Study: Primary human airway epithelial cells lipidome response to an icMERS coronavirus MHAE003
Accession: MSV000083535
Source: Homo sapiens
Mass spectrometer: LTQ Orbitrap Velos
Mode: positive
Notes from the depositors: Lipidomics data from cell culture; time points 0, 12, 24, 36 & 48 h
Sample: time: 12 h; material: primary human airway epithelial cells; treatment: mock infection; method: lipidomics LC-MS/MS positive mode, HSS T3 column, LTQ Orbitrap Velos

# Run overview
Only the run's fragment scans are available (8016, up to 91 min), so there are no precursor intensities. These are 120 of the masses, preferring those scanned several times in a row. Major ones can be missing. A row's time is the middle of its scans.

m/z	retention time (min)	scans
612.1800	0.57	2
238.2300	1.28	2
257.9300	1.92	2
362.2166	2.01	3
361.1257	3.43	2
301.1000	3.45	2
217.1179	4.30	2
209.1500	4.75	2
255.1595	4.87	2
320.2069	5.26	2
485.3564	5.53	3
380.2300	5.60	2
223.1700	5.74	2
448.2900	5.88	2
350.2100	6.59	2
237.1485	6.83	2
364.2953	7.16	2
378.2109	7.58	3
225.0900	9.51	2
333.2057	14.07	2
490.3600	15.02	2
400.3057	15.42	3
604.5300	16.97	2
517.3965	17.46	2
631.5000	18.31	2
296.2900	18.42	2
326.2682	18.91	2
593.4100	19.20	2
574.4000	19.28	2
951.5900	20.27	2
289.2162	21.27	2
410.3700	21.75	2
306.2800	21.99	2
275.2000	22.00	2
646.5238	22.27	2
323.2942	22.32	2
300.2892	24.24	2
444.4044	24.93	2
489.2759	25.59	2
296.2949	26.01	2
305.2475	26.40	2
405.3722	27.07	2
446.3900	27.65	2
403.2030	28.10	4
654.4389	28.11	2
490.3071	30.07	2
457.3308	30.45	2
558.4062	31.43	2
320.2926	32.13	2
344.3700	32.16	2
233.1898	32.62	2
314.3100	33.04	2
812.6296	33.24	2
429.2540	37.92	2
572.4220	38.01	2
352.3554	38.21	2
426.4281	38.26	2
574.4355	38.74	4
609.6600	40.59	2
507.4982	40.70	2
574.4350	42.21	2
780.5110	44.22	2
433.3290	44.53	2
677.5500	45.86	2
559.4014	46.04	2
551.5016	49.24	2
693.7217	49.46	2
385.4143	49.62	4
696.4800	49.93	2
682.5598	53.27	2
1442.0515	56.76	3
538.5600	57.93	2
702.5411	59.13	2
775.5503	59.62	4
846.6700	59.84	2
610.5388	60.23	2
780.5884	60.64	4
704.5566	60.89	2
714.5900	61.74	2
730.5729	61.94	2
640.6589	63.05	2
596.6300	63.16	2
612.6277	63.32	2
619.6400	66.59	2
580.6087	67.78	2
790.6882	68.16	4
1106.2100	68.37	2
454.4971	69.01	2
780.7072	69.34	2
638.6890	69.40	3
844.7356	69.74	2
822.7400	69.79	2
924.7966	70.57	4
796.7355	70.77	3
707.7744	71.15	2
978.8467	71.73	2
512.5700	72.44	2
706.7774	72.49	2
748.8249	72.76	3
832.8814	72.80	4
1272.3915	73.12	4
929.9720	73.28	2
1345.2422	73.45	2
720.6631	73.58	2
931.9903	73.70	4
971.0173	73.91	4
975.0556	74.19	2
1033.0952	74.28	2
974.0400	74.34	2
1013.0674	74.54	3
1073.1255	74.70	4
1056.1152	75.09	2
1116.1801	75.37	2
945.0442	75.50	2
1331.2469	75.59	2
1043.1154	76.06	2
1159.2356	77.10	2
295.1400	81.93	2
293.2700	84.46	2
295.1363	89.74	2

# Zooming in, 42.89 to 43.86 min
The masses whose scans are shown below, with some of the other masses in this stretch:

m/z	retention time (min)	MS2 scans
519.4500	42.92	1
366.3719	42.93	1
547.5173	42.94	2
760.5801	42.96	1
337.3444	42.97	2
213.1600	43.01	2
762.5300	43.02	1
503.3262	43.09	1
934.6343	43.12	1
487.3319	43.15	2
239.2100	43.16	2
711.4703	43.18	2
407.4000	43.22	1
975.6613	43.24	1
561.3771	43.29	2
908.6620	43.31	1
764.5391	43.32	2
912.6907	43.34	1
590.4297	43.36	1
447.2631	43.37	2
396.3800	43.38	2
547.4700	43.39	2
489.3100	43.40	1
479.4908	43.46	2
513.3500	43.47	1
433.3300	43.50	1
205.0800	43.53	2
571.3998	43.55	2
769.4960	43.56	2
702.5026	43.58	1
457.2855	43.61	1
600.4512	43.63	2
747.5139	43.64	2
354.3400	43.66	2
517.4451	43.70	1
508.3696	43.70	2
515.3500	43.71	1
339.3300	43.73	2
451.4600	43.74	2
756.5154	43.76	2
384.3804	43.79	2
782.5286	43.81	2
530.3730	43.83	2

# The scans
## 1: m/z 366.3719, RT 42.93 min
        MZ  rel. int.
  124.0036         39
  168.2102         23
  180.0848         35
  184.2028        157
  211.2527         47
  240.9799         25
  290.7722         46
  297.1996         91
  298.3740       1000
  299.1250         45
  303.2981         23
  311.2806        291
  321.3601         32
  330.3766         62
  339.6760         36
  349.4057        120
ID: Best ion formula, uncertain: C24H48NO+. This scan alone may not settle the call. Some main peaks are unassigned, so the spectrum may be mixed.

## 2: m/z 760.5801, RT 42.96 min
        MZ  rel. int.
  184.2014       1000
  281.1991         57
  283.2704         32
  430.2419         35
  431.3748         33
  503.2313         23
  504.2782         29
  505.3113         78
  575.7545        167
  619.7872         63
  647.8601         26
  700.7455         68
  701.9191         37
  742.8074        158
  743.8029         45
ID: Best ion formula, uncertain: C42H83NO8P+. Some main peaks are unassigned, so the spectrum may be mixed.

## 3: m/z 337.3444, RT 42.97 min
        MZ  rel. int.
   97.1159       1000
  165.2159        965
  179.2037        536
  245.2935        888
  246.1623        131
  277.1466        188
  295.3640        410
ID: The ion is C23H45O+. This scan alone may not settle the call. Some main peaks are unassigned, so the spectrum may be mixed.

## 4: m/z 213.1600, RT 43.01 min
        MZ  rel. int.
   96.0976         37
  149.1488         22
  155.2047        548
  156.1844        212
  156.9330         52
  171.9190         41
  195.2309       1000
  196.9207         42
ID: The ion is C11H21N2O2+. This scan alone may not settle the call. Some main peaks are unassigned, so the spectrum may be mixed.

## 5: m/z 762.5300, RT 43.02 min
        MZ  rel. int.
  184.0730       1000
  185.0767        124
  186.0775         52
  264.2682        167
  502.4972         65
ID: Ion C40H77NO10P+, likely [M+H]+ of C40H76NO10P; structure open. (p = 0.95). Likely class: Glycerophospholipids.
Assigned peaks:
- m/z 184.0730 C5H15NO4P+
- m/z 264.2682 C18H34N+
- m/z 502.4972 C34H64NO+

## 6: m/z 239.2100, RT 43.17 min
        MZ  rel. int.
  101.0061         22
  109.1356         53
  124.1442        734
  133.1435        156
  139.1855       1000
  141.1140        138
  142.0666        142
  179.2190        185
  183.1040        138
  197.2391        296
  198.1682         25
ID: The ion is C14H27N2O+. This scan alone may not settle the call. Some main peaks are unassigned, so the spectrum may be mixed.

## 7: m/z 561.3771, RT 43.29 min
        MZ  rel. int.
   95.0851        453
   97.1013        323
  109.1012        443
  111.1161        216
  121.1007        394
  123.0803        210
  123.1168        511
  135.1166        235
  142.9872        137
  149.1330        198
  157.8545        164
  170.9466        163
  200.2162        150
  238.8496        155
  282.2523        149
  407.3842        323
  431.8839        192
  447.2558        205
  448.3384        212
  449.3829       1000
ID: By mass alone: 149.1330 C11H17+, 135.1166 C10H15+, 123.1168 C9H15+, 121.1007 C9H13+, 111.1161 C8H15+, 109.1012 C8H13+, 97.1013 C7H13+, 95.0851 C7H11+.

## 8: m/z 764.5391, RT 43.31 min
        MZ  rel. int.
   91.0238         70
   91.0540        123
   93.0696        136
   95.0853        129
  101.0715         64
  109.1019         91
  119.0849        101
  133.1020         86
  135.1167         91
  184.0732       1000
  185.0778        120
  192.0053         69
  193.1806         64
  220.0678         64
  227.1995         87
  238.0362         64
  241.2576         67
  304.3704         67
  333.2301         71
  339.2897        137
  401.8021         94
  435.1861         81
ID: Best ion formula, uncertain: C40H79NO10P+. This scan alone may not settle the call. (p = 0.77).
Assigned peaks:
- m/z 91.0540 C7H7+
- m/z 93.0696 C7H9+
- m/z 95.0853 C7H11+
- m/z 109.1019 C8H13+
- m/z 119.0849 C9H11+
- m/z 133.1020 C10H13+
- m/z 135.1167 C10H15+
- m/z 184.0732 C5H15NO4P+
- m/z 192.0053 C5H7NO5P+
- m/z 227.1995 C14H27O2+
- m/z 238.0362 C10H8NO6+
- m/z 339.2897 C21H39O3+

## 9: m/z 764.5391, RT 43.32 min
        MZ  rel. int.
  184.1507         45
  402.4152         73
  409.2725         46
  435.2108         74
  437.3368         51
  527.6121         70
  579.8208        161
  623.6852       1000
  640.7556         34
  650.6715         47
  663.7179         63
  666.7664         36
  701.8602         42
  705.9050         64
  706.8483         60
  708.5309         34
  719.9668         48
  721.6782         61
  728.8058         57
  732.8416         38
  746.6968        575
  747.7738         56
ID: Best ion formula, uncertain: C40H79NO10P+. This scan alone may not settle the call. Some main peaks are unassigned, so the spectrum may be mixed.

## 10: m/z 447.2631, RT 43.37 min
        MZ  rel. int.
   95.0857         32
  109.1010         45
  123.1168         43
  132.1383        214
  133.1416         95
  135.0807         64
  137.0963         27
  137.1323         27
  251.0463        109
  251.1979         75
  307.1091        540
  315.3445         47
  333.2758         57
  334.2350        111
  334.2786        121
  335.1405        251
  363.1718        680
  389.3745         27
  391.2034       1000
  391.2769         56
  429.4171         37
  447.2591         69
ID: Ion C26H40O4P+, likely [M+H]+ of C26H39O4P; structure open. (p = 0.81).
Assigned peaks:
- m/z 109.1010 C8H13+
- m/z 123.1168 C9H15+
- m/z 135.0807 C9H11O+
- m/z 251.0463 C12H12O4P+
- m/z 307.1091 C16H20O4P+
- m/z 335.1405 C18H24O4P+
- m/z 363.1718 C20H28O4P+ (C6H12 lost)
- m/z 391.2034 C22H32O4P+ (C4H8 lost)

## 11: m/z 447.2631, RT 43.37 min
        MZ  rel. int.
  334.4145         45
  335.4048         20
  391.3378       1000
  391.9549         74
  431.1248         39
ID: Best ion formula, uncertain: C26H40O4P+. This scan alone may not settle the call. Some main peaks are unassigned, so the spectrum may be mixed.

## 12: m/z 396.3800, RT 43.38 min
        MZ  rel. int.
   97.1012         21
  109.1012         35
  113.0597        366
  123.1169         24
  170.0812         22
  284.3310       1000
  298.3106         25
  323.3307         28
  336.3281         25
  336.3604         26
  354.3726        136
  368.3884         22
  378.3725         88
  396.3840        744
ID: Best ion formula, uncertain: C25H50NO2+. (p = 0.69).
Assigned peaks:
- m/z 113.0597 C6H9O2+
- m/z 284.3310 C19H42N+
- m/z 354.3726 C23H48NO+ (C2H2O lost)
- m/z 378.3725 C25H48NO+ (H2O lost)
- m/z 396.3840 C25H50NO2+ (precursor)

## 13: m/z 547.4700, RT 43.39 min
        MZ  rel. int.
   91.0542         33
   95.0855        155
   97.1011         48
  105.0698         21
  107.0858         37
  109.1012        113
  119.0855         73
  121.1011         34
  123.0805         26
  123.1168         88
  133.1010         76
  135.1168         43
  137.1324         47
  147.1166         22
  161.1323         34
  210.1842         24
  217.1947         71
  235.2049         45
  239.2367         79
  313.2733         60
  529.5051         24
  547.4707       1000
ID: Best ion formula, uncertain: C35H63O4+.
Assigned peaks:
- m/z 91.0542 C7H7+
- m/z 95.0855 C7H11+
- m/z 97.1011 C7H13+
- m/z 105.0698 C8H9+
- m/z 107.0858 C8H11+
- m/z 109.1012 C8H13+
- m/z 119.0855 C9H11+
- m/z 121.1011 C9H13+
- m/z 123.0805 C8H11O+
- m/z 123.1168 C9H15+
- m/z 133.1010 C10H13+
- m/z 135.1168 C10H15+
- m/z 137.1324 C10H17+
- m/z 147.1166 C11H15+
- m/z 161.1323 C12H17+
- m/z 217.1947 C16H25+
- m/z 235.2049 C16H27O+
- m/z 239.2367 C16H31O+
- m/z 313.2733 C19H37O3+
- m/z 547.4707 C35H63O4+ (precursor)

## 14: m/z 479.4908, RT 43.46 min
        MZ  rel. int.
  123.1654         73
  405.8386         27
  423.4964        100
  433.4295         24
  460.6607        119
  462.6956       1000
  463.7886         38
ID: The ion is C31H63N2O+. This scan alone may not settle the call. Some main peaks are unassigned, so the spectrum may be mixed.

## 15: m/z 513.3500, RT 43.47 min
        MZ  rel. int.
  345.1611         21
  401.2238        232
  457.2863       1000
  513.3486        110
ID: Best ion formula, uncertain: C32H50O3P+. (p = 0.72).
Assigned peaks:
- m/z 401.2238 C24H34O3P+
- m/z 457.2863 C28H42O3P+ (C4H8 lost)
- m/z 513.3486 C32H50O3P+ (precursor)
Structure candidates for C32H49O3P [M+H]+, most likely first:
- 0.12 CC(C)COp1oc2c(C(C)(C)C)cc(C(C)(C)C)cc2c2cc(C(C)(C)C)cc(C(C)(C)C)c2o1
- 0.08 CCCCOp1oc2c(C(C)(C)C)cc(C(C)(C)C)cc2c2cc(C(C)(C)C)cc(C(C)(C)C)c2o1 (in silico)
- 0.04 CC(C)COp1oc2c(CC(C)C)cc(CC(C)C)cc2c2cc(CC(C)C)cc(CC(C)C)c2o1
- 0.76 something else

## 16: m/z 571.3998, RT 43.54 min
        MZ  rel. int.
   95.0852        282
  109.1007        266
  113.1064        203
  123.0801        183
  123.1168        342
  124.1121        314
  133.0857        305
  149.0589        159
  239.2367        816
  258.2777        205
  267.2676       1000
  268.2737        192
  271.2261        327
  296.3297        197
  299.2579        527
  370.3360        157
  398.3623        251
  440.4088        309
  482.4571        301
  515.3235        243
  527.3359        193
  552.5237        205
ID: By mass alone: 124.1121 C8H14N+, 123.1168 C9H15+, 113.1064 C6H13N2+, 109.1007 C8H13+, 95.0852 C7H11+.

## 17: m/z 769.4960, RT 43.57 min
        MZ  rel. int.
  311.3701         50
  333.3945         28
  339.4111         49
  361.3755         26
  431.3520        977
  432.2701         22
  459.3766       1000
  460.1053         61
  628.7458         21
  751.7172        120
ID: Best ion formula, uncertain: C40H75NaO10P+. This ion alone may not settle the call. (p = 0.88)

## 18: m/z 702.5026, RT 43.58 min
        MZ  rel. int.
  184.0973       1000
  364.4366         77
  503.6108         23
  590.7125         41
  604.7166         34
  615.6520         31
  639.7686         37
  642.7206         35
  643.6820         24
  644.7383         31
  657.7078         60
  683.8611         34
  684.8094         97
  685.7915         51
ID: Ion C38H73NO8P+, likely [M+H]+ of C38H72NO8P; structure open. This scan alone may not settle the call. (p = 0.72).
Assigned peaks:
- m/z 184.0973 C9H14NO3+

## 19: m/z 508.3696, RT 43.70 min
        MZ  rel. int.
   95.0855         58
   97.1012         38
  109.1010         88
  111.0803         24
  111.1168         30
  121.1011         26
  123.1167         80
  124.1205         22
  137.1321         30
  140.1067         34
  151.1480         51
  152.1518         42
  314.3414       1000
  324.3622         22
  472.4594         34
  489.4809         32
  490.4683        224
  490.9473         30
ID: By mass alone: 151.1480 C11H19+, 123.1167 C9H15+, 109.1010 C8H13+, 95.0855 C7H11+.

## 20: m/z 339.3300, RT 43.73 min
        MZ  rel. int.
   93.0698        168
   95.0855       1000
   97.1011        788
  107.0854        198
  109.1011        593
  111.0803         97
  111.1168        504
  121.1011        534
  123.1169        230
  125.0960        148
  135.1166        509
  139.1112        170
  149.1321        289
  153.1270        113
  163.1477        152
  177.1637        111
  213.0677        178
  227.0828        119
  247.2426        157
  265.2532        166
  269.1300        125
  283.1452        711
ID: By mass alone: 135.1166 C10H15+, 123.1169 C9H15+, 121.1011 C9H13+, 111.1168 C8H15+, 109.1011 C8H13+, 107.0854 C8H11+, 97.1011 C7H13+, 95.0855 C7H11+, 93.0698 C7H9+.

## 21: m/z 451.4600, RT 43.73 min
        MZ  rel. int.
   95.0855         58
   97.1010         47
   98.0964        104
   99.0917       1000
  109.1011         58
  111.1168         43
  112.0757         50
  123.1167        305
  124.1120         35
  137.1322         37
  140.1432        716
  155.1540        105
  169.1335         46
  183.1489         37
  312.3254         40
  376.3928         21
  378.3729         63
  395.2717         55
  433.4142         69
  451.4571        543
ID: Tentative formulas, best first: C29H59N2O+, score 0.26. By mass alone: 155.1540 C9H19N2+, 140.1432 C9H18N+, 123.1167 C9H15+, 109.1011 C8H13+, 99.0917 C5H11N2+, 98.0964 C6H12N+, 95.0855 C7H11+.

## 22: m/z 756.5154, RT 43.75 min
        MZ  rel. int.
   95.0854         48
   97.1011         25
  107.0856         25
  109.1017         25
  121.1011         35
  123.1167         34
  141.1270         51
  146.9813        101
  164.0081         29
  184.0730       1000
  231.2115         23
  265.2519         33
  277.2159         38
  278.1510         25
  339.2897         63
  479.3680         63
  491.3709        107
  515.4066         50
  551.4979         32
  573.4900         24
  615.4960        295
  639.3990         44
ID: Best ion formula, uncertain: C41H75NO9P+. (p = 0.82). Likely class: Glycerophospholipids.
Assigned peaks:
- m/z 95.0854 C7H11+
- m/z 141.1270 C9H17O+
- m/z 184.0730 C5H15NO4P+
- m/z 339.2897 C21H39O3+
- m/z 479.3680 C29H52O3P+
- m/z 491.3709 C30H51O5+
- m/z 515.4066 C33H55O4+
- m/z 615.4960 C39H67O5+
- m/z 639.3990 C35H60O8P+

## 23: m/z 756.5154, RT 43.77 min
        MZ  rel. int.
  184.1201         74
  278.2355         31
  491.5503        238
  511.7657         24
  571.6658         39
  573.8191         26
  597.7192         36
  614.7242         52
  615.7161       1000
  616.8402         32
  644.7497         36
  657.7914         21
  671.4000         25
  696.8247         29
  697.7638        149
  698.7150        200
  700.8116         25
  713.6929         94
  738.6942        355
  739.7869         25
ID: Best ion formula, uncertain: C41H75NO9P+. This scan alone may not settle the call. Some main peaks are unassigned, so the spectrum may be mixed.

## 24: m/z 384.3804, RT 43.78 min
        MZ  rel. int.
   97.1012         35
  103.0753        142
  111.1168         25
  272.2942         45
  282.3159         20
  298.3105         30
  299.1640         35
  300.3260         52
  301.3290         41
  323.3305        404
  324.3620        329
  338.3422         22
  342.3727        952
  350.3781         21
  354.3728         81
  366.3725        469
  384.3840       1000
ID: Best ion formula, uncertain: C24H50NO2+. (p = 0.78).
Assigned peaks:
- m/z 103.0753 C5H11O2+
- m/z 272.2942 C17H38NO+
- m/z 300.3260 C19H42NO+ (C5H8O lost)
- m/z 323.3305 C22H43O+ (C2H7NO lost)
- m/z 324.3620 C22H46N+ (C2H4O2 lost)
- m/z 342.3727 C22H48NO+ (C2H2O lost)
- m/z 354.3728 C23H48NO+ (CH2O lost)
- m/z 366.3725 C24H48NO+ (H2O lost)
- m/z 384.3840 C24H50NO2+ (precursor)

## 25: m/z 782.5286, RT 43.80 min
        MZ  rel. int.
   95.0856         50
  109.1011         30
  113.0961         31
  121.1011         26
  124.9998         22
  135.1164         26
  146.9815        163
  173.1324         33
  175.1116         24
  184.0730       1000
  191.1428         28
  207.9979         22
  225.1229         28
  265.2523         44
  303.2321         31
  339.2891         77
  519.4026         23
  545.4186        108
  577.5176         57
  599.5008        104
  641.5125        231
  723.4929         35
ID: Best ion formula, uncertain: C43H77NO9P+. (p = 0.88). Likely class: Glycerophospholipids.
Assigned peaks:
- m/z 95.0856 C7H11+
- m/z 184.0730 C5H15NO4P+
- m/z 265.2523 C18H33O+
- m/z 339.2891 C21H39O3+
- m/z 545.4186 C34H57O5+
- m/z 577.5176 C37H69O4+
- m/z 599.5008 C39H67O4+

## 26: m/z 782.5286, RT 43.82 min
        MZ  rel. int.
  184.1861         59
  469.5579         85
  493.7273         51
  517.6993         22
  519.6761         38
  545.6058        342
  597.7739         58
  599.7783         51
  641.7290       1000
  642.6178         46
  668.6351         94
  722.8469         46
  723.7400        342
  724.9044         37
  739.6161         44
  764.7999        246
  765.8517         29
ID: Best ion formula, uncertain: C43H77NO9P+. This scan alone may not settle the call. Some main peaks are unassigned, so the spectrum may be mixed.

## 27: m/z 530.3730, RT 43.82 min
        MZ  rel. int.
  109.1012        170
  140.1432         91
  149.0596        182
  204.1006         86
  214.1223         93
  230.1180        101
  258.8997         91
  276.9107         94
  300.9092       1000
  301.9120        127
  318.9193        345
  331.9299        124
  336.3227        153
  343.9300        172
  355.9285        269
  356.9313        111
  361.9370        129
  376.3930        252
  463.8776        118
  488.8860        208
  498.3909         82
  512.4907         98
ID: By mass alone: 140.1432 C9H18N+, 109.1012 C8H13+.

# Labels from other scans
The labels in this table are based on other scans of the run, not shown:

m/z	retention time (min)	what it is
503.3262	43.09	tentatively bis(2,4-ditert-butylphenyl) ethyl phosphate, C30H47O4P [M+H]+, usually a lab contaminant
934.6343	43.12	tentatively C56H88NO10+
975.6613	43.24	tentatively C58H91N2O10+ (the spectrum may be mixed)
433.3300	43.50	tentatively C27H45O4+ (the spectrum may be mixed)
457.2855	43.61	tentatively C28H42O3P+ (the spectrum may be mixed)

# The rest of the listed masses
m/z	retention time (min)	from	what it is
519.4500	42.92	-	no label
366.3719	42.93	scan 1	tentatively C24H48NO+ (the spectrum may be mixed)
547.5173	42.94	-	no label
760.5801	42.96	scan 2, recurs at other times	tentatively C42H83NO8P+ (the spectrum may be mixed) (perhaps background, or a peak's tail)
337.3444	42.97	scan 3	probably C23H45O+ (the spectrum may be mixed)
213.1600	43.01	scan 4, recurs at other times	probably C11H21N2O2+ (the spectrum may be mixed) (perhaps background, or a peak's tail)
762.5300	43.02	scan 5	probably C40H76NO10P [M+H]+
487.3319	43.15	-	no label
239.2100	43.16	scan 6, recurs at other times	probably C14H27N2O+ (the spectrum may be mixed) (perhaps background, or a peak's tail)
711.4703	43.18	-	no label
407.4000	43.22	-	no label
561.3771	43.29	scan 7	no label
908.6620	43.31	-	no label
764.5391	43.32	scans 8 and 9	tentatively C40H79NO10P+
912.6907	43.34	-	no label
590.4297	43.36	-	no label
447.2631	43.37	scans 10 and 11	probably C26H39O4P [M+H]+
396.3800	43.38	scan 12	tentatively C25H50NO2+
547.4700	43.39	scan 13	tentatively C35H63O4+
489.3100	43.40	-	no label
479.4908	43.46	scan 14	probably C31H63N2O+ (the spectrum may be mixed)
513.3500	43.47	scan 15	tentatively C32H50O3P+
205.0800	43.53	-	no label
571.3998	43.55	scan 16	no label
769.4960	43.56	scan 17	tentatively C40H75NaO10P+
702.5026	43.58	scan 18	probably C38H72NO8P [M+H]+
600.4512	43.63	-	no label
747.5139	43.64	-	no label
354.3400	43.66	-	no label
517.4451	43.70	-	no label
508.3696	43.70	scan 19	no label
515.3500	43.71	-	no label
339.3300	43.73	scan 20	no label
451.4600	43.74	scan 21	no label
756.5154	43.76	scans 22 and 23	tentatively C41H75NO9P+
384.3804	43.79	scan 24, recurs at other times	tentatively C24H50NO2+ (perhaps background, or a peak's tail)
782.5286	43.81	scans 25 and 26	tentatively C43H77NO9P+
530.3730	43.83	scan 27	no label